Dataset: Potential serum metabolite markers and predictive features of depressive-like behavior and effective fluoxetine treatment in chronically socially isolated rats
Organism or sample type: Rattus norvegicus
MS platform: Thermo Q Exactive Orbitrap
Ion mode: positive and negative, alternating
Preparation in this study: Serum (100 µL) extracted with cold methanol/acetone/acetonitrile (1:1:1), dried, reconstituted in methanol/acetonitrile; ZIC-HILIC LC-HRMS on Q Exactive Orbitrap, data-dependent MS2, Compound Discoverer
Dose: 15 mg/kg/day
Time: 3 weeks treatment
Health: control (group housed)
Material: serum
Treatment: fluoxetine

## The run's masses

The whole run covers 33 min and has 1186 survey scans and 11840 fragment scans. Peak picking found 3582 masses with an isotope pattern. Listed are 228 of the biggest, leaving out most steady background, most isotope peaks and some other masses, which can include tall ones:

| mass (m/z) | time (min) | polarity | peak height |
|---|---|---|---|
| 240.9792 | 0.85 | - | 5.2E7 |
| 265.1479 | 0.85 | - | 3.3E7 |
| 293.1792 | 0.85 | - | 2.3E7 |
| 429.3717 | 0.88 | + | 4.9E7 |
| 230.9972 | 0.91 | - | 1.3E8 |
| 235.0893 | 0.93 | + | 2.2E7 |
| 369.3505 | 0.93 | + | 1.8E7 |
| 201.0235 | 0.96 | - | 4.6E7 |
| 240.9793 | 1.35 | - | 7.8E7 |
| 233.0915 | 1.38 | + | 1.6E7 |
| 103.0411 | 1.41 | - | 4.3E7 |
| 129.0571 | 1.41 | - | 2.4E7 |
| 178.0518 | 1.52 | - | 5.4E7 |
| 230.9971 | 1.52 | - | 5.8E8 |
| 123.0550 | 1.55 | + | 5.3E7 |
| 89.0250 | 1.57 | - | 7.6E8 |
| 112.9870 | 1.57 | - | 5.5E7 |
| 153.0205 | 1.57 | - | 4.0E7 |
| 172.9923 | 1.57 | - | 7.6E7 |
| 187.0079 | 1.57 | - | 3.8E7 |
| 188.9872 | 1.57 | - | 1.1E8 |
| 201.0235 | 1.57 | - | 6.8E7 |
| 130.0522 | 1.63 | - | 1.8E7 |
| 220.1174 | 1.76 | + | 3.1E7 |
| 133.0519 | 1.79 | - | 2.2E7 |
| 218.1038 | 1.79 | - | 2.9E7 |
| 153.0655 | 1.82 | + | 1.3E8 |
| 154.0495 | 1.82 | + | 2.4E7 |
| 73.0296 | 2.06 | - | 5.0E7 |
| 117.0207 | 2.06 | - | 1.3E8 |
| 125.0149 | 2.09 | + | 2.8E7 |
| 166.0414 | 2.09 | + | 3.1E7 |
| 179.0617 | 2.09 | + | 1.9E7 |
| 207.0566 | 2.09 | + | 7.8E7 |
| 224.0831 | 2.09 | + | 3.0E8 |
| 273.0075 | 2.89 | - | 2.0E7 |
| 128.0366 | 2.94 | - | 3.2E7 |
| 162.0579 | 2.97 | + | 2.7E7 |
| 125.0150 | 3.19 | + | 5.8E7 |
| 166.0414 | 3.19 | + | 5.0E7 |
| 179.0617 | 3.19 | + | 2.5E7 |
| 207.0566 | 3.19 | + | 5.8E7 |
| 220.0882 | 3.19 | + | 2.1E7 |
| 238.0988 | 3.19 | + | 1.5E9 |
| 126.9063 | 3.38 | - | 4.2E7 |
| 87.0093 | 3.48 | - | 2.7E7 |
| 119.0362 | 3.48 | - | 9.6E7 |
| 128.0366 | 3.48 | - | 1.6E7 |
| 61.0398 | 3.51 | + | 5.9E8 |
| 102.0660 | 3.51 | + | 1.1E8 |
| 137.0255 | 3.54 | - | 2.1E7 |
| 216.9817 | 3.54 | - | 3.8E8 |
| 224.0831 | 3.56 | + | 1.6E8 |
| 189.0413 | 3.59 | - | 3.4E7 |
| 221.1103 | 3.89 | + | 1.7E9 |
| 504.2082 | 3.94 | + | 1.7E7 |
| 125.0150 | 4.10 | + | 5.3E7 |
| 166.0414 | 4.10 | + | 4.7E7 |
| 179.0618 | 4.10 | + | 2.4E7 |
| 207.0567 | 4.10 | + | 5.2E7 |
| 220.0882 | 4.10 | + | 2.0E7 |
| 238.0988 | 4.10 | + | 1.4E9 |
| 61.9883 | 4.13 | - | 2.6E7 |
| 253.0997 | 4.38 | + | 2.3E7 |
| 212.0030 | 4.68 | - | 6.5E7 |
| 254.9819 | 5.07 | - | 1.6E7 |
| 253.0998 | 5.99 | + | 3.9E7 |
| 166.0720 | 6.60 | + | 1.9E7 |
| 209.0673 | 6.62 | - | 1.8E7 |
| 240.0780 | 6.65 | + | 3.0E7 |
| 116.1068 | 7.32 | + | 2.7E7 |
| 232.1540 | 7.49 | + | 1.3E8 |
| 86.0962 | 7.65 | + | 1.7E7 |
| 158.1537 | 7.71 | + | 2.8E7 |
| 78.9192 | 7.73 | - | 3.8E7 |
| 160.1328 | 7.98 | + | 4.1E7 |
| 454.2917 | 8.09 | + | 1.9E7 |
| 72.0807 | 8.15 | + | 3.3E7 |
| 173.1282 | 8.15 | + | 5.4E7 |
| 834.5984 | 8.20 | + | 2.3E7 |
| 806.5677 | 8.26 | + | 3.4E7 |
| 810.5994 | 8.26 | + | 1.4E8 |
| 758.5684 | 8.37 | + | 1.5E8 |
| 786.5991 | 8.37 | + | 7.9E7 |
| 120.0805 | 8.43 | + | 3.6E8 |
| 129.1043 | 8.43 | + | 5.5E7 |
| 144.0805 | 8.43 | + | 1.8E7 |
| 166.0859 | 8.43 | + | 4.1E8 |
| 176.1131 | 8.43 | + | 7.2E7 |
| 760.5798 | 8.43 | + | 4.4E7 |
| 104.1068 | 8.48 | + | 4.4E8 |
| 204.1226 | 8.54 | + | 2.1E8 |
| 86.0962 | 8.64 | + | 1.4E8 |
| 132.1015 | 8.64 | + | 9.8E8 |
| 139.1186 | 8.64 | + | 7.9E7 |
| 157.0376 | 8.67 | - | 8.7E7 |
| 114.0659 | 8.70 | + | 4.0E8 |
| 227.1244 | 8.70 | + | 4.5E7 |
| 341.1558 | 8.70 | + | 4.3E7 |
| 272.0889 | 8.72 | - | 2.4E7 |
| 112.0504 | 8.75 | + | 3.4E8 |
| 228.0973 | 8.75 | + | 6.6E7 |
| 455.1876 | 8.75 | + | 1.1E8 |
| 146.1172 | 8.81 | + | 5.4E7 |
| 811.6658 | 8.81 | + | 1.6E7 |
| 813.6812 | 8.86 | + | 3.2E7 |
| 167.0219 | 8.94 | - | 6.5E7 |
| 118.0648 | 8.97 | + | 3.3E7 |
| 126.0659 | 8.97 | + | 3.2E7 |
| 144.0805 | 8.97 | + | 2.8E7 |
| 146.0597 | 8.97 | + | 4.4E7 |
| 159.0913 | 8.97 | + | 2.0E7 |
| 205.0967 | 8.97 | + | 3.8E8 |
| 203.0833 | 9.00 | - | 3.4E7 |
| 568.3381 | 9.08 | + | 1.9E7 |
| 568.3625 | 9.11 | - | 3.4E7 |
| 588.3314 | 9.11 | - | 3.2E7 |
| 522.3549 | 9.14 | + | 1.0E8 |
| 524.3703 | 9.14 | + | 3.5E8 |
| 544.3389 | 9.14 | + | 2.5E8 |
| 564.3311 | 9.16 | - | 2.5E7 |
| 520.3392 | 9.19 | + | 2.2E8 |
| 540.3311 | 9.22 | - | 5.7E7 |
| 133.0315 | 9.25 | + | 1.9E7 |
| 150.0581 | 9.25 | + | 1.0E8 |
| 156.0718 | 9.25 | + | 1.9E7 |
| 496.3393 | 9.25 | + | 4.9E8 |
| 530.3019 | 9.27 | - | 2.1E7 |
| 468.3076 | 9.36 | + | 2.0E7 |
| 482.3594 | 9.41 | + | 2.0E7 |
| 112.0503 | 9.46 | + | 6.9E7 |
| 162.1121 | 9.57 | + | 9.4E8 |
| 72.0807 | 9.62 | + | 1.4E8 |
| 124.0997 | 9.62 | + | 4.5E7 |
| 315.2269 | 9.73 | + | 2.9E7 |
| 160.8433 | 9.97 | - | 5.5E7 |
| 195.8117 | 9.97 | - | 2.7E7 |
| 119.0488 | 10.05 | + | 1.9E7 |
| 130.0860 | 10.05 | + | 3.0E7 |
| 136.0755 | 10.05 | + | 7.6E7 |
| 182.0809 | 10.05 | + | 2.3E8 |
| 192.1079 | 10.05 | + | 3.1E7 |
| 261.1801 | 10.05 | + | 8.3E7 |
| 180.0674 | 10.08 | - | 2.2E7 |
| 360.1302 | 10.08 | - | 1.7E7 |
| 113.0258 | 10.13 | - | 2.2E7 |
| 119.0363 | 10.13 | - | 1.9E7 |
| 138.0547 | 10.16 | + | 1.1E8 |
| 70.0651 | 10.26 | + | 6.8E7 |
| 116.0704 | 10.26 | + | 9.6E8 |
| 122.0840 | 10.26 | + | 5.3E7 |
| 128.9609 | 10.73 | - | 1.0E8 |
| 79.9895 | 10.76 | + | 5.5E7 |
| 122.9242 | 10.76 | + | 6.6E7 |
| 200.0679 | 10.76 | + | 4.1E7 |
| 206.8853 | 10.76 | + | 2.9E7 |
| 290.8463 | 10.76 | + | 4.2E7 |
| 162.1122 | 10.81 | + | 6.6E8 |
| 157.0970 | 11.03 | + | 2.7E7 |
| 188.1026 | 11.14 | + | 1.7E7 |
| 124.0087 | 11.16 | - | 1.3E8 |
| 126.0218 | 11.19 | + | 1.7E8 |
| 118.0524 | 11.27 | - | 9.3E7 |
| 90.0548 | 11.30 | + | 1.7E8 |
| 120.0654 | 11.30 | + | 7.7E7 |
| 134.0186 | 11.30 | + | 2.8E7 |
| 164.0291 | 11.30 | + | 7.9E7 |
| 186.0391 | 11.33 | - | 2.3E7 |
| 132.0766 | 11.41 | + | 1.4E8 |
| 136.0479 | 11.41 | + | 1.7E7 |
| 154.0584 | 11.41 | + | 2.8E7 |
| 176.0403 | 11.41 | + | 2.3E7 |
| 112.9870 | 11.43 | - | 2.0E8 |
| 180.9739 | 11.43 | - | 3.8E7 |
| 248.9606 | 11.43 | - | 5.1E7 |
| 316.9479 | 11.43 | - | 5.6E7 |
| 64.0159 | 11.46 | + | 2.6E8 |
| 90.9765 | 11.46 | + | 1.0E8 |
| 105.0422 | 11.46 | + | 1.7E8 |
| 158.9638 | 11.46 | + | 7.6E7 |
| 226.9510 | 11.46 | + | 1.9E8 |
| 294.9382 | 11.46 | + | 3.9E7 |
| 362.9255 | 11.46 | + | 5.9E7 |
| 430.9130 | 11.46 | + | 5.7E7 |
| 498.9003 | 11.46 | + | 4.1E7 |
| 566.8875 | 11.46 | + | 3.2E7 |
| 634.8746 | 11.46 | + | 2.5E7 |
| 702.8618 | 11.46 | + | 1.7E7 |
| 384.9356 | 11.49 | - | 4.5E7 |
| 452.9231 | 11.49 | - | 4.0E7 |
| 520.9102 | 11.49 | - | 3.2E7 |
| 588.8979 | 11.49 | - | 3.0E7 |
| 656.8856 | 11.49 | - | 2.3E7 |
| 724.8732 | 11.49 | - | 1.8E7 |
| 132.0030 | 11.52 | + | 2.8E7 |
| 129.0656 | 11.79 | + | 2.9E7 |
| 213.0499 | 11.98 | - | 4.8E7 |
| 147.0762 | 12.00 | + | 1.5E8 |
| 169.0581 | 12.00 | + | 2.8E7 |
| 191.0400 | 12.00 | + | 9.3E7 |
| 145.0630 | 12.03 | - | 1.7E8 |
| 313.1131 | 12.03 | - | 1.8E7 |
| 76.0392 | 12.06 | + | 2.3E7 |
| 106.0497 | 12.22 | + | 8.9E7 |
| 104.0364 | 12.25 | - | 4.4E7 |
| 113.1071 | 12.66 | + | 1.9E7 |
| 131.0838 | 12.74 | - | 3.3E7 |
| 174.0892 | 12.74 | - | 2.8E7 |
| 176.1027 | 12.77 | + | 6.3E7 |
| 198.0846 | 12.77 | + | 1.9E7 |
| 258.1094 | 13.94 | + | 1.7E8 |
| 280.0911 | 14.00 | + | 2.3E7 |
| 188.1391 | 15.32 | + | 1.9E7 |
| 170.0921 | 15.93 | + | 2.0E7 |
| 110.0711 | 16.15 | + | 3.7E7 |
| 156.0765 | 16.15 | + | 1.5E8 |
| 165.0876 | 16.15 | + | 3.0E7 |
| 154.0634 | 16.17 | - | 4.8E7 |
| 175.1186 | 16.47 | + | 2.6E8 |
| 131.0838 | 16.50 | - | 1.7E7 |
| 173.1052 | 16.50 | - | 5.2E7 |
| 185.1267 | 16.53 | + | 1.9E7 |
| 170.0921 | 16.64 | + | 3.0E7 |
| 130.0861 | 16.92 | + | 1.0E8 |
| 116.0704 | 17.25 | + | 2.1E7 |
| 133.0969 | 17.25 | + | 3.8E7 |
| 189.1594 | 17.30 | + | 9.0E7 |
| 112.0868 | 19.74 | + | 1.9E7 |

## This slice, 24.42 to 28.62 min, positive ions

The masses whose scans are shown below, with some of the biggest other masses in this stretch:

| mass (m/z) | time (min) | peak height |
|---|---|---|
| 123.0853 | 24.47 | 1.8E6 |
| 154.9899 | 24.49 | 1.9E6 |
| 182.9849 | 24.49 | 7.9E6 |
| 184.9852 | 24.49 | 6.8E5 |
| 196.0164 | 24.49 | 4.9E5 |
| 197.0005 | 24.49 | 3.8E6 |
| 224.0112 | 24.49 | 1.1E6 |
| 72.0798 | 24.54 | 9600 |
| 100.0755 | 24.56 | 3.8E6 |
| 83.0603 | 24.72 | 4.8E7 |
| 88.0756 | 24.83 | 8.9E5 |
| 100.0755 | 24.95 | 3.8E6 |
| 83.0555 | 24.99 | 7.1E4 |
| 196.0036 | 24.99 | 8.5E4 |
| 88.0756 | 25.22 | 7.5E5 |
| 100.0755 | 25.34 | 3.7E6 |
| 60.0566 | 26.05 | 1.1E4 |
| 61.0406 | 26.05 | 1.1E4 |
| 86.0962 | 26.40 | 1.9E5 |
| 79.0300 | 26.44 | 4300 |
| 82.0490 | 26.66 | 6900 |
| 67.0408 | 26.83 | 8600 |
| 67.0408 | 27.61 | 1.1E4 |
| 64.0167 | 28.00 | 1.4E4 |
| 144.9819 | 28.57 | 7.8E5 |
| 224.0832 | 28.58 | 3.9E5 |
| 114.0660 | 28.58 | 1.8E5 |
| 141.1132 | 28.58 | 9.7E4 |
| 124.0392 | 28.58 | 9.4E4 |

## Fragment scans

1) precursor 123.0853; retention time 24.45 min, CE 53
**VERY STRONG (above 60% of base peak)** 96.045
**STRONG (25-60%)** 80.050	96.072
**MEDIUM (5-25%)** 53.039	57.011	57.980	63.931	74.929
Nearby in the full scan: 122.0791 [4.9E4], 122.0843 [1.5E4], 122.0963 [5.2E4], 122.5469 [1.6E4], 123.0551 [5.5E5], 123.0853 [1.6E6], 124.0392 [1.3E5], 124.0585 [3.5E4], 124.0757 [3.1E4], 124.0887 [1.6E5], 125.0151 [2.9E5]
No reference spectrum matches. No formula scored well.

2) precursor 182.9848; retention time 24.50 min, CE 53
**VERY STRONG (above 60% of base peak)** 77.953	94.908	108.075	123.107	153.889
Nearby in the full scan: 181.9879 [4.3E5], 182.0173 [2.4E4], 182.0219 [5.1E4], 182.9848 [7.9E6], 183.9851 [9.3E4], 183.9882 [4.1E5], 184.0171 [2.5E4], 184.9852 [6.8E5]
Reads as inorganic or metal-containing ion.

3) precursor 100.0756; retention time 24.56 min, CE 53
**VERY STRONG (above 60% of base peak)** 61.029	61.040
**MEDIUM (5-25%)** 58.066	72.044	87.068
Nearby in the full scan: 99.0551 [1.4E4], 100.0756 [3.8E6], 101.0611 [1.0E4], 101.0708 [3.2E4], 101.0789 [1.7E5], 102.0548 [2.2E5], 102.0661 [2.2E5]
Composition C5H10NO+; not identified further. Some main peaks are unassigned, so the spectrum may be mixed.

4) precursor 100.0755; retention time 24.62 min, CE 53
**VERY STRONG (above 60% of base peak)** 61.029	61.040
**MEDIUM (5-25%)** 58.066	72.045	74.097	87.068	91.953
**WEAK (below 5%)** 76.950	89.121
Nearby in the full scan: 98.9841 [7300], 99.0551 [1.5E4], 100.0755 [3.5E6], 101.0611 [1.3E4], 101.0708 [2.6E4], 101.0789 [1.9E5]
Best ion formula, uncertain: C5H10NO+. A better scan would help confirm this. Some main peaks are unassigned, so the spectrum may be mixed.

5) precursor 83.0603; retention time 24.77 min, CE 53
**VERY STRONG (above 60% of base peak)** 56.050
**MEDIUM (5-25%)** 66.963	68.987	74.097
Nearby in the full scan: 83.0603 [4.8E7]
Ion C4H7N2+, likely [M+H]+ of C4H6N2; structure open.
Peaks:
56.050 C3H6N+ (HCN lost)
Candidates for C4H6N2 [M+H]+, with the chance of each:
0.41 Fomepizole, Cc1cn[nH]c1
0.12 1-Methylimidazole, Cn1ccnc1
0.05 4-methylimidazole, Cc1cnc[nH]1
0.42 something else

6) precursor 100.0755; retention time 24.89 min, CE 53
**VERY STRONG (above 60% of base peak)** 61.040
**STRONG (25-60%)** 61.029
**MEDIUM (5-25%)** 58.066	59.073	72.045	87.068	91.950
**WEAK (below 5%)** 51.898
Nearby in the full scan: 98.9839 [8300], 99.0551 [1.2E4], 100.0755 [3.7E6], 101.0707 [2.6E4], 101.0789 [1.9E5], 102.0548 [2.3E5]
Composition C5H10NO+; not identified further. Some main peaks are unassigned, so the spectrum may be mixed.

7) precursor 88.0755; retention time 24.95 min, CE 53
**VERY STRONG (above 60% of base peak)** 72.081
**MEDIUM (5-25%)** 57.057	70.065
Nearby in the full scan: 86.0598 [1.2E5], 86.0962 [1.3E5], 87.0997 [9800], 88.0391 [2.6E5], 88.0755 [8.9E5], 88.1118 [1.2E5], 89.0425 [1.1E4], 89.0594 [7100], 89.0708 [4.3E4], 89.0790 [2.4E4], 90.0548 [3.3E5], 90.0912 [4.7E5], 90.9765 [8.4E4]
Ion C4H10NO+, likely [M+H]+ of C4H9NO; structure open.

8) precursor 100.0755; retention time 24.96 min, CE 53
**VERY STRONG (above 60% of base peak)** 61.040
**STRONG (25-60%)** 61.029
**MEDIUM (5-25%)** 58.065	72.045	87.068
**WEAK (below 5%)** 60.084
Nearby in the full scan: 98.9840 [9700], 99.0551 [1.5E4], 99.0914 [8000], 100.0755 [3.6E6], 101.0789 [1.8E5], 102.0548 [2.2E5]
Best ion formula, uncertain: C5H10NO+. Some main peaks are unassigned, so the spectrum may be mixed.

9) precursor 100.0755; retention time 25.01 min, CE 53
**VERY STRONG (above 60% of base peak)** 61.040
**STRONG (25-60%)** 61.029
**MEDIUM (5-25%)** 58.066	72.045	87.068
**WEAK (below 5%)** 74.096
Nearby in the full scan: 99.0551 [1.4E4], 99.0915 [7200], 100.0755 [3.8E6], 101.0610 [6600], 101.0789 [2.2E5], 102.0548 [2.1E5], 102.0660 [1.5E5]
Best ion formula, uncertain: C5H10NO+. A better scan would help confirm this. Some main peaks are unassigned, so the spectrum may be mixed.

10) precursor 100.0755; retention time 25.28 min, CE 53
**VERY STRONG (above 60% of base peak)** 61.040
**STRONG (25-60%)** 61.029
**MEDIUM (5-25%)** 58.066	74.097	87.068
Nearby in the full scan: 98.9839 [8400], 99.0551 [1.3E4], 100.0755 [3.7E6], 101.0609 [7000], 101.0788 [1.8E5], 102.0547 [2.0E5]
Composition C5H10NO+; not identified further. A better scan would help confirm this. Some main peaks are unassigned, so the spectrum may be mixed.

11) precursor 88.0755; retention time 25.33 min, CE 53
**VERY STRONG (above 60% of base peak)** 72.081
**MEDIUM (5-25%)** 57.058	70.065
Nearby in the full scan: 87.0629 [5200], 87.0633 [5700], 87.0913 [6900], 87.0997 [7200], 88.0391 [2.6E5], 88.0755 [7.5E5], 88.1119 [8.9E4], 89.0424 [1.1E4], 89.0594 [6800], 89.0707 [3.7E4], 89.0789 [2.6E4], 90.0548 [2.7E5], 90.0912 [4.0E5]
Ion C4H10NO+, likely [M+H]+ of C4H9NO; structure open.

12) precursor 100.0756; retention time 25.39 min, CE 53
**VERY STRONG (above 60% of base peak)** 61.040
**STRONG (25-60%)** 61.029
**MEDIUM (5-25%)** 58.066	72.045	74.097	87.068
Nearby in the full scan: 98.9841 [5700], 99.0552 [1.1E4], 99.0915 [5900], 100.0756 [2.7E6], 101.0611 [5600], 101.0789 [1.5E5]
Composition C5H10NO+; not identified further. Some main peaks are unassigned, so the spectrum may be mixed.

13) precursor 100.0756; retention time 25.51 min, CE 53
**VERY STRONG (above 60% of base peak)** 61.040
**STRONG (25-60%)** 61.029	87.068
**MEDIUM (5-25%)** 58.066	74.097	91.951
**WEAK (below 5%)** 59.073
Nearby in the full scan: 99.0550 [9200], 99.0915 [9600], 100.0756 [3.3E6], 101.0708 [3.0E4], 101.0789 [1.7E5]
Composition C5H10NO+; not identified further. A better scan would help confirm this. Some main peaks are unassigned, so the spectrum may be mixed.

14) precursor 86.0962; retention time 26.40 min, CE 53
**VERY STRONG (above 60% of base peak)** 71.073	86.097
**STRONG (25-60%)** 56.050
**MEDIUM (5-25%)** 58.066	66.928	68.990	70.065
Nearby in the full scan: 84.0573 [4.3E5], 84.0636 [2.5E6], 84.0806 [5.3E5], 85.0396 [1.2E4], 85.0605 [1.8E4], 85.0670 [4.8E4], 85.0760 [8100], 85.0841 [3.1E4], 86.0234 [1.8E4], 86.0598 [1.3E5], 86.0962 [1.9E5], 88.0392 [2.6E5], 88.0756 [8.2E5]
Composition C5H12N+; not identified further. A better scan would help confirm this.
Peaks:
56.050 C3H6N+ (C2H6 lost)
58.066 C3H8N+ (C2H4 lost)
70.065 C4H8N+ (CH4 lost)
86.097 C5H12N+ precursor

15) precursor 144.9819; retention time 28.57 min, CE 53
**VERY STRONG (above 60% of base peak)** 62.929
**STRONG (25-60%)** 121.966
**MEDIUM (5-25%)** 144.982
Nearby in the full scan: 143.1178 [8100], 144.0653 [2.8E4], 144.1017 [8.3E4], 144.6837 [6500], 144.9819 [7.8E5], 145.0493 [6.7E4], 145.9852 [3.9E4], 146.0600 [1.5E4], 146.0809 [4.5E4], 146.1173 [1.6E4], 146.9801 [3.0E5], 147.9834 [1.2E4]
Reads as inorganic or metal-containing ion.

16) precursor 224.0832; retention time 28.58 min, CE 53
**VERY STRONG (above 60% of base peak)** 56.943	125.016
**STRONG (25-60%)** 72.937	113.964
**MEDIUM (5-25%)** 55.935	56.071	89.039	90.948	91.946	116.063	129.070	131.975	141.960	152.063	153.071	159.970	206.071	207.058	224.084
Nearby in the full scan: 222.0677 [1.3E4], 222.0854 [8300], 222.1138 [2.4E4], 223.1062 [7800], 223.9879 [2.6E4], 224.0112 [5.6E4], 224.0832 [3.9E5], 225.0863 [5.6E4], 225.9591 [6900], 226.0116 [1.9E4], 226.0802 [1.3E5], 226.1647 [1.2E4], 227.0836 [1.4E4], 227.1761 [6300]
Composition C12H15ClNO+; not identified further. Some main peaks are unassigned, so the spectrum may be mixed.

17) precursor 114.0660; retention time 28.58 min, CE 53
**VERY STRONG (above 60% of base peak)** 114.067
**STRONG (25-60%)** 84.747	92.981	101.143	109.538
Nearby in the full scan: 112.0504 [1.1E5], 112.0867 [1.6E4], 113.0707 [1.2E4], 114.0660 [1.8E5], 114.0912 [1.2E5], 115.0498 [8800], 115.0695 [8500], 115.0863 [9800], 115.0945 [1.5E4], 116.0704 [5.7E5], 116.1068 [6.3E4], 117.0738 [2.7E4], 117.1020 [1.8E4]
Best ion formula, uncertain: C4H8N3O+. A better scan would help confirm this.

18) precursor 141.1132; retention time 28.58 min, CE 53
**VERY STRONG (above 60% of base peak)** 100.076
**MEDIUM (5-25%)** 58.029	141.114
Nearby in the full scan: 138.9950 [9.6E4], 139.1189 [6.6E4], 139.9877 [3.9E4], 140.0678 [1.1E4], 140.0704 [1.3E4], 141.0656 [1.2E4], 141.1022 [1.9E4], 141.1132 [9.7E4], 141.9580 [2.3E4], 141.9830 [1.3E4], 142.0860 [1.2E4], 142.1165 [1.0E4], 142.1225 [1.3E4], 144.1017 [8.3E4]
Best ion formula, uncertain: C6H13N4+. Some main peaks are unassigned, so the spectrum may be mixed.

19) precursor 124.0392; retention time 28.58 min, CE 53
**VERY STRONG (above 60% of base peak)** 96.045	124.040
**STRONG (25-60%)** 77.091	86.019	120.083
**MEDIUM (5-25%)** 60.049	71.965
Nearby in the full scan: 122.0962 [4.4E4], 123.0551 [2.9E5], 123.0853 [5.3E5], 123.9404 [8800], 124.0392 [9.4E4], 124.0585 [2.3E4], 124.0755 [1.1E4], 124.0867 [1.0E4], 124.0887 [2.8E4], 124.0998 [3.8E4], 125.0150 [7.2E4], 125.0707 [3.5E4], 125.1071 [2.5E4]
Ion C6H6NO2+, likely [M+H]+ of C6H5NO2; structure open. The spectrum may be mixed.

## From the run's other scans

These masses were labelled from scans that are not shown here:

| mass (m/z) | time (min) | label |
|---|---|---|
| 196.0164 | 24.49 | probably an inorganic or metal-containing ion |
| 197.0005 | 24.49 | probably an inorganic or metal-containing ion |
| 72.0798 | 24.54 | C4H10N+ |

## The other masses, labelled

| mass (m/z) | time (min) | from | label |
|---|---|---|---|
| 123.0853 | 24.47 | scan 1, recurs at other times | unknown (perhaps background, or a peak's tail) |
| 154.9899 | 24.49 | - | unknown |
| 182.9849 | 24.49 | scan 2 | probably an inorganic or metal-containing ion |
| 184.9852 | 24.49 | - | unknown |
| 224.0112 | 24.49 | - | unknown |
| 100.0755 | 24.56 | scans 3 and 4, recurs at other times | probably C5H10NO+ (the spectrum may be mixed) (perhaps background, or a peak's tail) |
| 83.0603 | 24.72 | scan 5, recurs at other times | probably C4H6N2 [M+H]+ (perhaps background, or a peak's tail) |
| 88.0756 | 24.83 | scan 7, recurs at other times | probably C4H9NO [M+H]+ (perhaps background, or a peak's tail) |
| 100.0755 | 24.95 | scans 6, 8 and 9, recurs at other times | probably C5H10NO+ (the spectrum may be mixed) (perhaps background, or a peak's tail) |
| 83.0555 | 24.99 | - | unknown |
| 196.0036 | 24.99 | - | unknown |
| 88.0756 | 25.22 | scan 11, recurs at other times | probably C4H9NO [M+H]+ (perhaps background, or a peak's tail) |
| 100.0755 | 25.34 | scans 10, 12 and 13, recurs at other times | probably C5H10NO+ (the spectrum may be mixed) (perhaps background, or a peak's tail) |
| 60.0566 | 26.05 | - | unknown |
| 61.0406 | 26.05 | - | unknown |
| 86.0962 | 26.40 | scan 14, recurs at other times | probably C5H12N+ (perhaps background, or a peak's tail) |
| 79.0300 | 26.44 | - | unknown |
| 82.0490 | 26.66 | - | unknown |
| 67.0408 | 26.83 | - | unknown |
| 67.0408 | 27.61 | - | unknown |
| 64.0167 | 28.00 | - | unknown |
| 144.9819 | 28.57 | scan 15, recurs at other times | probably an inorganic or metal-containing ion (perhaps background, or a peak's tail) |
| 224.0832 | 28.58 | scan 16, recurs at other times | probably C12H15ClNO+ (the spectrum may be mixed) (perhaps background, or a peak's tail) |
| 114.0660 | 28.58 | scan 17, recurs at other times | tentatively C4H8N3O+ (perhaps background, or a peak's tail) |
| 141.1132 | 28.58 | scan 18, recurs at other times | tentatively C6H13N4+ (the spectrum may be mixed) (perhaps background, or a peak's tail) |
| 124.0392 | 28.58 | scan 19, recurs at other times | probably C6H5NO2 [M+H]+ (the spectrum may be mixed) (perhaps background, or a peak's tail) |